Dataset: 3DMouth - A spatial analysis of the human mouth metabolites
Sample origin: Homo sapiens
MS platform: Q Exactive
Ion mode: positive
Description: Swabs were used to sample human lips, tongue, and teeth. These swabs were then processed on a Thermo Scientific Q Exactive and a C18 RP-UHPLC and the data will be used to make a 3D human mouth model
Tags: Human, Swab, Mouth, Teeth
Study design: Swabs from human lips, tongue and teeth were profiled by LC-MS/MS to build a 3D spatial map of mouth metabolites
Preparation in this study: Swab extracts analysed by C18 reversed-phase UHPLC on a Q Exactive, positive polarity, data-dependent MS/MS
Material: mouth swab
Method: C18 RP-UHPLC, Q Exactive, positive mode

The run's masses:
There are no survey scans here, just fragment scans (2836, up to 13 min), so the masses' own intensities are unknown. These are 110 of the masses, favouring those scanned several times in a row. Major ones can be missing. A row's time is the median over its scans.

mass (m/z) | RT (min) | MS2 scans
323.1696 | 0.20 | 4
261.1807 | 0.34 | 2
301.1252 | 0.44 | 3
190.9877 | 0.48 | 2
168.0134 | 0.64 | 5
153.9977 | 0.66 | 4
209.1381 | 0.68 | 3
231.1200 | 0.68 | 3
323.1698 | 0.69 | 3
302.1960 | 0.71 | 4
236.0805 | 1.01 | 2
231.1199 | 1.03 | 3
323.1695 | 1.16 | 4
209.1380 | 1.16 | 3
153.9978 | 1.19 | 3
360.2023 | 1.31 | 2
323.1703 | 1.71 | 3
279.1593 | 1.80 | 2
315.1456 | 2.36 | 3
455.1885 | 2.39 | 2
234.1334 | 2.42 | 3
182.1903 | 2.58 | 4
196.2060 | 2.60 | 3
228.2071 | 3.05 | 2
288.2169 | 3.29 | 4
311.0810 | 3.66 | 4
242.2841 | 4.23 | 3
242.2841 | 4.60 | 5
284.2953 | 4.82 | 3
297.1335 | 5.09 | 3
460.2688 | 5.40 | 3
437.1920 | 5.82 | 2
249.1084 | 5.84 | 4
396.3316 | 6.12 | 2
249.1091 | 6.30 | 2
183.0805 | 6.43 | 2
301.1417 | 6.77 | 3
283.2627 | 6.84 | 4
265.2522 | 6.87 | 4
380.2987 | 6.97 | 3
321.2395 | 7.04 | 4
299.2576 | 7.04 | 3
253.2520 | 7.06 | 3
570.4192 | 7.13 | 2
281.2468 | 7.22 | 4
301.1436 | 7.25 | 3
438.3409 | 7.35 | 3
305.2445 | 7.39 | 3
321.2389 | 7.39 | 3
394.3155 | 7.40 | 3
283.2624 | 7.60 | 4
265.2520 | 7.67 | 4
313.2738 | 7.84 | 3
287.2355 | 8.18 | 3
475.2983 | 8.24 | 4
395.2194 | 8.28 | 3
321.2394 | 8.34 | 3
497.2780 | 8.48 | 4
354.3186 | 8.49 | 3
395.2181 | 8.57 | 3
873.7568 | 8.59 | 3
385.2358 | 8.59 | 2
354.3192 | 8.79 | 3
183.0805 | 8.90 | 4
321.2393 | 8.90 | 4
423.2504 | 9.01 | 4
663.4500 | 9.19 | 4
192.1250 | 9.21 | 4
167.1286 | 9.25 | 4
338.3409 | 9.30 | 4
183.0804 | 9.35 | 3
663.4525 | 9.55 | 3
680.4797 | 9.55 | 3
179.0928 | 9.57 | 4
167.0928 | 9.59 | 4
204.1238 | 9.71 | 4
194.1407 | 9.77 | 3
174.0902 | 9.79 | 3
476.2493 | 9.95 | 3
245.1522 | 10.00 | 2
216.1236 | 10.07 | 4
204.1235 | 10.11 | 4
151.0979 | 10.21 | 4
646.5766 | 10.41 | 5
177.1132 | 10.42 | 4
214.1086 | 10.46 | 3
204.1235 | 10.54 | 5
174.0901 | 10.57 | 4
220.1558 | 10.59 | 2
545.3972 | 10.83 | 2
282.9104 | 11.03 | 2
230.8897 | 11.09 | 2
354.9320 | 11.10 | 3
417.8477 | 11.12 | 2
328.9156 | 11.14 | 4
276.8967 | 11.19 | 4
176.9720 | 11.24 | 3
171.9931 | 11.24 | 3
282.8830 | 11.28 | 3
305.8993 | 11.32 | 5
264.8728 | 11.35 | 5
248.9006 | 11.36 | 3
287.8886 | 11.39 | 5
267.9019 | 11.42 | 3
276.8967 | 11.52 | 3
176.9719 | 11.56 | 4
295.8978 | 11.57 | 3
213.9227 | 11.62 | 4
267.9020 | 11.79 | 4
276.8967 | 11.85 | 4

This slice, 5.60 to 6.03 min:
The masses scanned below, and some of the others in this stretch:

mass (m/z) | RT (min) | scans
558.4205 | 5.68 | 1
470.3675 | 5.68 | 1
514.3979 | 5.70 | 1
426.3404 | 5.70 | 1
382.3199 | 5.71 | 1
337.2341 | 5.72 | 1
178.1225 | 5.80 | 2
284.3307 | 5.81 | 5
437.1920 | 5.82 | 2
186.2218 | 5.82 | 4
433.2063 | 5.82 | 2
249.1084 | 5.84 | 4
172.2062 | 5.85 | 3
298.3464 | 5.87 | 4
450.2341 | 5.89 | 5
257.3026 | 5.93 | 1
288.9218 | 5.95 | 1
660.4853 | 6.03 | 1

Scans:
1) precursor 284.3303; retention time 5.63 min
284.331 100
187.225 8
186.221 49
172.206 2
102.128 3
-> Best ion formula, uncertain: C19H42N+.
Peaks: 284.331 C19H42N+ (precursor); 186.221 C12H28N+ (C7H14 lost); 102.128 C6H16N+ (C13H26 lost)

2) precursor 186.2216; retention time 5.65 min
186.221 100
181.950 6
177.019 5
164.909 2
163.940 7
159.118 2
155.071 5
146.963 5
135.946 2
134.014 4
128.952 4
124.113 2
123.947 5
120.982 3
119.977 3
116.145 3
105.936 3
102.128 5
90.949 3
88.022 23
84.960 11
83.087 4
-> Best ion formula, uncertain: C12H28N+. Possibly formed in the source.

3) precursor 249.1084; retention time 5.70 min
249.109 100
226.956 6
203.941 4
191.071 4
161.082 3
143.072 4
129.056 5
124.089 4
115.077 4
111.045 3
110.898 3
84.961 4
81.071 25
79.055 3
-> Ion C12H18NaO4+, likely [M+Na]+ of C12H18O4; structure open.
Peaks: 249.109 C12H18NaO4+ (precursor); 161.082 C7H13O4+ (C5H5Na lost); 143.072 C7H11O3+ (C5H7NaO lost); 129.056 C6H9O3+ (C6H9NaO lost); 115.077 C6H11O2+ (C6H7NaO2 lost); 111.045 C6H7O2+ (C6H11NaO2 lost); 81.071 C6H9+ (C6H9NaO4 lost); 79.055 C6H7+ (C6H11NaO4 lost)

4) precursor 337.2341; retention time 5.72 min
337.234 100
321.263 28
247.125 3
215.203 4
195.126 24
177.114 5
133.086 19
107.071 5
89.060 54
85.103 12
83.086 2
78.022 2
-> Ion C18H34NaO4+, likely [M+Na]+ of C18H34O4; structure open. This ion alone may not settle the call.
Peaks: 337.234 C18H34NaO4+ (precursor); 215.203 C13H27O2+ (C5H7NaO2 lost); 107.071 C4H11O3+; 85.103 C6H13+

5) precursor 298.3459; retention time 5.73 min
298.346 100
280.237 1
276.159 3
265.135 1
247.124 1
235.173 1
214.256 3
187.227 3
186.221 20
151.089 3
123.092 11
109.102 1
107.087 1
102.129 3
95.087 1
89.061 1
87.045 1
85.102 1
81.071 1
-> Ion formula C20H44N+; adduct and structure open. This scan alone may not settle the call.
Peaks: 298.346 C20H44N+ (precursor); 214.256 C14H32N+ (C6H12 lost); 186.221 C12H28N+ (C8H16 lost); 102.129 C6H16N+ (C14H28 lost); 85.102 C6H13+

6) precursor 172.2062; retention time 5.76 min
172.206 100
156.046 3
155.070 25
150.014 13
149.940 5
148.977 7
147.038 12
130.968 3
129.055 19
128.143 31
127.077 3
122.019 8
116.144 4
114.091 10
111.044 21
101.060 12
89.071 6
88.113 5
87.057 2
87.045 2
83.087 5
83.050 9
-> Best ion formula, uncertain: C11H26N+. The call may need more than this one scan.

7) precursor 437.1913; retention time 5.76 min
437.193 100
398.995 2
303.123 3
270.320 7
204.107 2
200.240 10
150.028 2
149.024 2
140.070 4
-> Best ion formula, uncertain: C24H30NaO6+. This scan alone may not settle the call.

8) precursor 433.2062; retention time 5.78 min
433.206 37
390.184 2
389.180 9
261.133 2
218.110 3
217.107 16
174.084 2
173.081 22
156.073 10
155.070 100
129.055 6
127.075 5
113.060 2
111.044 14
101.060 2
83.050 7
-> [M+H]+ of C20H32O10; best candidate, uncertain: 1,4,7,14,17,20-hexaoxacyclohexacosane-8,13,21,26-tetrone, O=C1CCCCC(=O)OCCOCCOC(=O)CCCCC(=O)OCCOCCO1.
Candidates for C20H32O10 [M+H]+, with the chance of each: 0.67 1,4,7,14,17,20-hexaoxacyclohexacosane-8,13,21,26-tetrone, O=C1CCCCC(=O)OCCOCCOC(=O)CCCCC(=O)OCCOCCO1; 0.33 not listed
Peaks: 433.206 C20H33O10+ (precursor); 389.180 C18H29O9+ (C2H4O lost); 217.107 C10H17O5+; 173.081 C8H13O4+; 155.070 C8H11O3+; 129.055 C6H9O3+; 127.075 C7H11O2+; 111.044 C6H7O2+; 83.050 C5H7O+

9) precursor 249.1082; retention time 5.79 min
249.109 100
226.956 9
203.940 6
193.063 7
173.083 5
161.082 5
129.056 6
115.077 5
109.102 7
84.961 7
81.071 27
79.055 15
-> Best ion formula, uncertain: C12H18NaO4+. This scan alone may not settle the call.
Peaks: 249.109 C12H18NaO4+ (precursor); 173.083 C8H13O4+ (C4H5Na lost); 161.082 C7H13O4+ (C5H5Na lost); 129.056 C6H9O3+ (C6H9NaO lost); 115.077 C6H11O2+ (C6H7NaO2 lost); 109.102 C8H13+ (C4H5NaO4 lost); 81.071 C6H9+ (C6H9NaO4 lost); 79.055 C6H7+ (C6H11NaO4 lost)

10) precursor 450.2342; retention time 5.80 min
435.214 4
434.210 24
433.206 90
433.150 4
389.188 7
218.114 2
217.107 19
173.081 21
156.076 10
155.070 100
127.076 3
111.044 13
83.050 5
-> [M+NH4]+ of C20H32O10, probably 1,4,7,14,17,20-hexaoxacyclohexacosane-8,13,21,26-tetrone, O=C1CCCCC(=O)OCCOCCOC(=O)CCCCC(=O)OCCOCCO1.
Candidates for C20H32O10 [M+NH4]+, with the chance of each: 0.74 1,4,7,14,17,20-hexaoxacyclohexacosane-8,13,21,26-tetrone, O=C1CCCCC(=O)OCCOCCOC(=O)CCCCC(=O)OCCOCCO1; 0.26 not listed
Peaks: 433.206 C20H33O10+ (NH3 lost); 217.107 C10H17O5+; 173.081 C8H13O4+; 155.070 C8H11O3+; 111.044 C6H7O2+; 83.050 C5H7O+

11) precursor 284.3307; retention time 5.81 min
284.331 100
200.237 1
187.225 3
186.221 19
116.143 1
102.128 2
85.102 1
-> Best ion formula, uncertain: C19H42N+.
Peaks: 284.331 C19H42N+ (precursor); 200.237 C13H30N+ (C6H12 lost); 186.221 C12H28N+ (C7H14 lost); 102.128 C6H16N+ (C13H26 lost)

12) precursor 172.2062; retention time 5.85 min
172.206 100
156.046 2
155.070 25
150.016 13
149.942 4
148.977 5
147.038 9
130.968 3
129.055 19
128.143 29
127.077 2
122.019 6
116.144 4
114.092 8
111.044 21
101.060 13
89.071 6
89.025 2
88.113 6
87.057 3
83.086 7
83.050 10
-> Best ion formula, uncertain: C11H26N+. The call may need more than this one scan.

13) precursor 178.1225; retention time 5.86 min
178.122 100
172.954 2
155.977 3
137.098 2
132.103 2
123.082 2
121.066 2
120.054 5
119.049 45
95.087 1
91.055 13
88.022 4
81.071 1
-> Ion formula C11H16NO+; adduct and structure open. This scan alone may not settle the call.
Peaks: 178.122 C11H16NO+ (precursor); 119.049 C8H7O+ (C3H9N lost); 91.055 C7H7+ (C4H9NO lost)

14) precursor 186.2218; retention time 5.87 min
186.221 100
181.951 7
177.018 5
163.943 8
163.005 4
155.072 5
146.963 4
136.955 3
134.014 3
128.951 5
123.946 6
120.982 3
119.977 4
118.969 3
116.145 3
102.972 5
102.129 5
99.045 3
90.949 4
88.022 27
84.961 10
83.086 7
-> Best ion formula, uncertain: C12H28N+. Possibly formed in the source.

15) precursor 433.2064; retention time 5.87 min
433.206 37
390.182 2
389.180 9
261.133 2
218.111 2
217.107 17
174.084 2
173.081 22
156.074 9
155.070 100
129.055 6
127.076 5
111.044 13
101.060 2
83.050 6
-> [M+H]+ of C20H32O10; best candidate, uncertain: 1,4,7,14,17,20-hexaoxacyclohexacosane-8,13,21,26-tetrone, O=C1CCCCC(=O)OCCOCCOC(=O)CCCCC(=O)OCCOCCO1.
Candidates for C20H32O10 [M+H]+, with the chance of each: 0.67 1,4,7,14,17,20-hexaoxacyclohexacosane-8,13,21,26-tetrone, O=C1CCCCC(=O)OCCOCCOC(=O)CCCCC(=O)OCCOCCO1; 0.33 not listed
Peaks: 433.206 C20H33O10+ (precursor); 389.180 C18H29O9+ (C2H4O lost); 217.107 C10H17O5+; 173.081 C8H13O4+; 155.070 C8H11O3+; 129.055 C6H9O3+; 127.076 C7H11O2+; 111.044 C6H7O2+; 83.050 C5H7O+

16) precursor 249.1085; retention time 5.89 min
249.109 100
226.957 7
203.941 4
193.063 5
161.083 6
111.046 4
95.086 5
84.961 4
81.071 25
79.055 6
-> Best ion formula, uncertain: C12H18NaO4+. This scan alone may not settle the call.
Peaks: 249.109 C12H18NaO4+ (precursor); 161.083 C7H13O4+ (C5H5Na lost); 111.046 C6H7O2+ (C6H11NaO2 lost); 95.086 C7H11+ (C5H7NaO4 lost); 81.071 C6H9+ (C6H9NaO4 lost); 79.055 C6H7+ (C6H11NaO4 lost)

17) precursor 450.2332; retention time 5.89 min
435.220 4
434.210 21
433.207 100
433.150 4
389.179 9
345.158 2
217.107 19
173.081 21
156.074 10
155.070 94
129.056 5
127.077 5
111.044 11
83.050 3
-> [M+NH4]+ of C20H32O10, probably 1,4,7,14,17,20-hexaoxacyclohexacosane-8,13,21,26-tetrone, O=C1CCCCC(=O)OCCOCCOC(=O)CCCCC(=O)OCCOCCO1.
Candidates for C20H32O10 [M+NH4]+, with the chance of each: 0.74 1,4,7,14,17,20-hexaoxacyclohexacosane-8,13,21,26-tetrone, O=C1CCCCC(=O)OCCOCCOC(=O)CCCCC(=O)OCCOCCO1; 0.26 not listed
Peaks: 433.207 C20H33O10+ (NH3 lost); 389.179 C18H29O9+ (C2H7NO lost); 217.107 C10H17O5+; 173.081 C8H13O4+; 155.070 C8H11O3+; 129.056 C6H9O3+; 127.077 C7H11O2+; 111.044 C6H7O2+

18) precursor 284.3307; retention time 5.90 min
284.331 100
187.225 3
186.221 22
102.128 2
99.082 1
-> Best ion formula, uncertain: C19H42N+.
Peaks: 284.331 C19H42N+ (precursor); 186.221 C12H28N+ (C7H14 lost); 102.128 C6H16N+ (C13H26 lost)

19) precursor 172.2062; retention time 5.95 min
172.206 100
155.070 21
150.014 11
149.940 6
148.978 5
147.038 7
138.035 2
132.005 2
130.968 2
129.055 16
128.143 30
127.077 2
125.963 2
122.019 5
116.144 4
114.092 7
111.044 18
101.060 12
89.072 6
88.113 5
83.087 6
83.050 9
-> Best ion formula, uncertain: C11H26N+. The call may need more than this one scan.

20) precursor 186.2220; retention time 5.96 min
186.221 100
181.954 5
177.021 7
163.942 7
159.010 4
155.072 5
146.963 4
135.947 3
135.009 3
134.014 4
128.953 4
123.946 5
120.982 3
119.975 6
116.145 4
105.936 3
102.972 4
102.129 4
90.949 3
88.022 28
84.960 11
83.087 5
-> By mass alone: 116.145 C7H18N+, 102.129 C6H16N+. No formula scored well. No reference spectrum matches.

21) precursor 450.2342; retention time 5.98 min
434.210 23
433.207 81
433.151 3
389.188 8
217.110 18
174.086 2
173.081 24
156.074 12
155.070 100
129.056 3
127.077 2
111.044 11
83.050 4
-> [M+NH4]+ of C20H32O10, probably 1,4,7,14,17,20-hexaoxacyclohexacosane-8,13,21,26-tetrone, O=C1CCCCC(=O)OCCOCCOC(=O)CCCCC(=O)OCCOCCO1.
Candidates for C20H32O10 [M+NH4]+, with the chance of each: 0.74 1,4,7,14,17,20-hexaoxacyclohexacosane-8,13,21,26-tetrone, O=C1CCCCC(=O)OCCOCCOC(=O)CCCCC(=O)OCCOCCO1; 0.26 not listed
Peaks: 433.207 C20H33O10+ (NH3 lost); 173.081 C8H13O4+; 155.070 C8H11O3+; 111.044 C6H7O2+

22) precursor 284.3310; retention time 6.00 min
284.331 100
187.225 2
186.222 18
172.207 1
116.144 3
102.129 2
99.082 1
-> Best ion formula, uncertain: C19H42N+.
Peaks: 284.331 C19H42N+ (precursor); 186.222 C12H28N+ (C7H14 lost); 116.144 C7H18N+ (C12H24 lost); 102.129 C6H16N+ (C13H26 lost)

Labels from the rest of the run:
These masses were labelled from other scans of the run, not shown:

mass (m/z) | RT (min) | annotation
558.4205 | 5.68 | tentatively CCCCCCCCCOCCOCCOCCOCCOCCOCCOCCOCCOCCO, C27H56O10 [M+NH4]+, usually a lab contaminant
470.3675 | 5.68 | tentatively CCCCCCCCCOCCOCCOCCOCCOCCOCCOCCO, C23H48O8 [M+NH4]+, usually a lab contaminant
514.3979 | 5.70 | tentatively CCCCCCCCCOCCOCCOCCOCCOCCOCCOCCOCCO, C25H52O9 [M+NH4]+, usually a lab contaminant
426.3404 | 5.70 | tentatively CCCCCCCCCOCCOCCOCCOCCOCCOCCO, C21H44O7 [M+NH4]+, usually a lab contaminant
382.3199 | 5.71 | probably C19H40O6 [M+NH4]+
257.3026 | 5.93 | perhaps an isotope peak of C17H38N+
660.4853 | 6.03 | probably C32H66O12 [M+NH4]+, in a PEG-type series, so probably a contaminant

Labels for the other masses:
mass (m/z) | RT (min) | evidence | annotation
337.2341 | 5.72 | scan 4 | probably C18H34O4 [M+Na]+
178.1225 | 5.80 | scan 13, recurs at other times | probably C11H16NO+ (perhaps background, or a peak's tail)
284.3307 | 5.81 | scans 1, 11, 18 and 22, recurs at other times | tentatively C19H42N+ (perhaps background, or a peak's tail)
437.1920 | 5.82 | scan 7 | tentatively C24H30NaO6+
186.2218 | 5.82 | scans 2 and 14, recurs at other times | tentatively C12H28N+ (perhaps background, or a peak's tail)
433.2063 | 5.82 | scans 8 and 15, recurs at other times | tentatively 1,4,7,14,17,20-hexaoxacyclohexacosane-8,13,21,26-tetrone, C20H32O10 [M+H]+, usually a lab contaminant (perhaps background, or a peak's tail)
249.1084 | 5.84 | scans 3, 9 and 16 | probably C12H18O4 [M+Na]+
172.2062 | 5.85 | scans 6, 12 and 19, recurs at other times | tentatively C11H26N+ (perhaps background, or a peak's tail)
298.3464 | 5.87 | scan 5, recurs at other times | probably C20H44N+ (perhaps background, or a peak's tail)
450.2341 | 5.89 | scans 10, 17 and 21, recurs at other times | likely 1,4,7,14,17,20-hexaoxacyclohexacosane-8,13,21,26-tetrone, C20H32O10 [M+NH4]+, usually a lab contaminant (perhaps background, or a peak's tail)
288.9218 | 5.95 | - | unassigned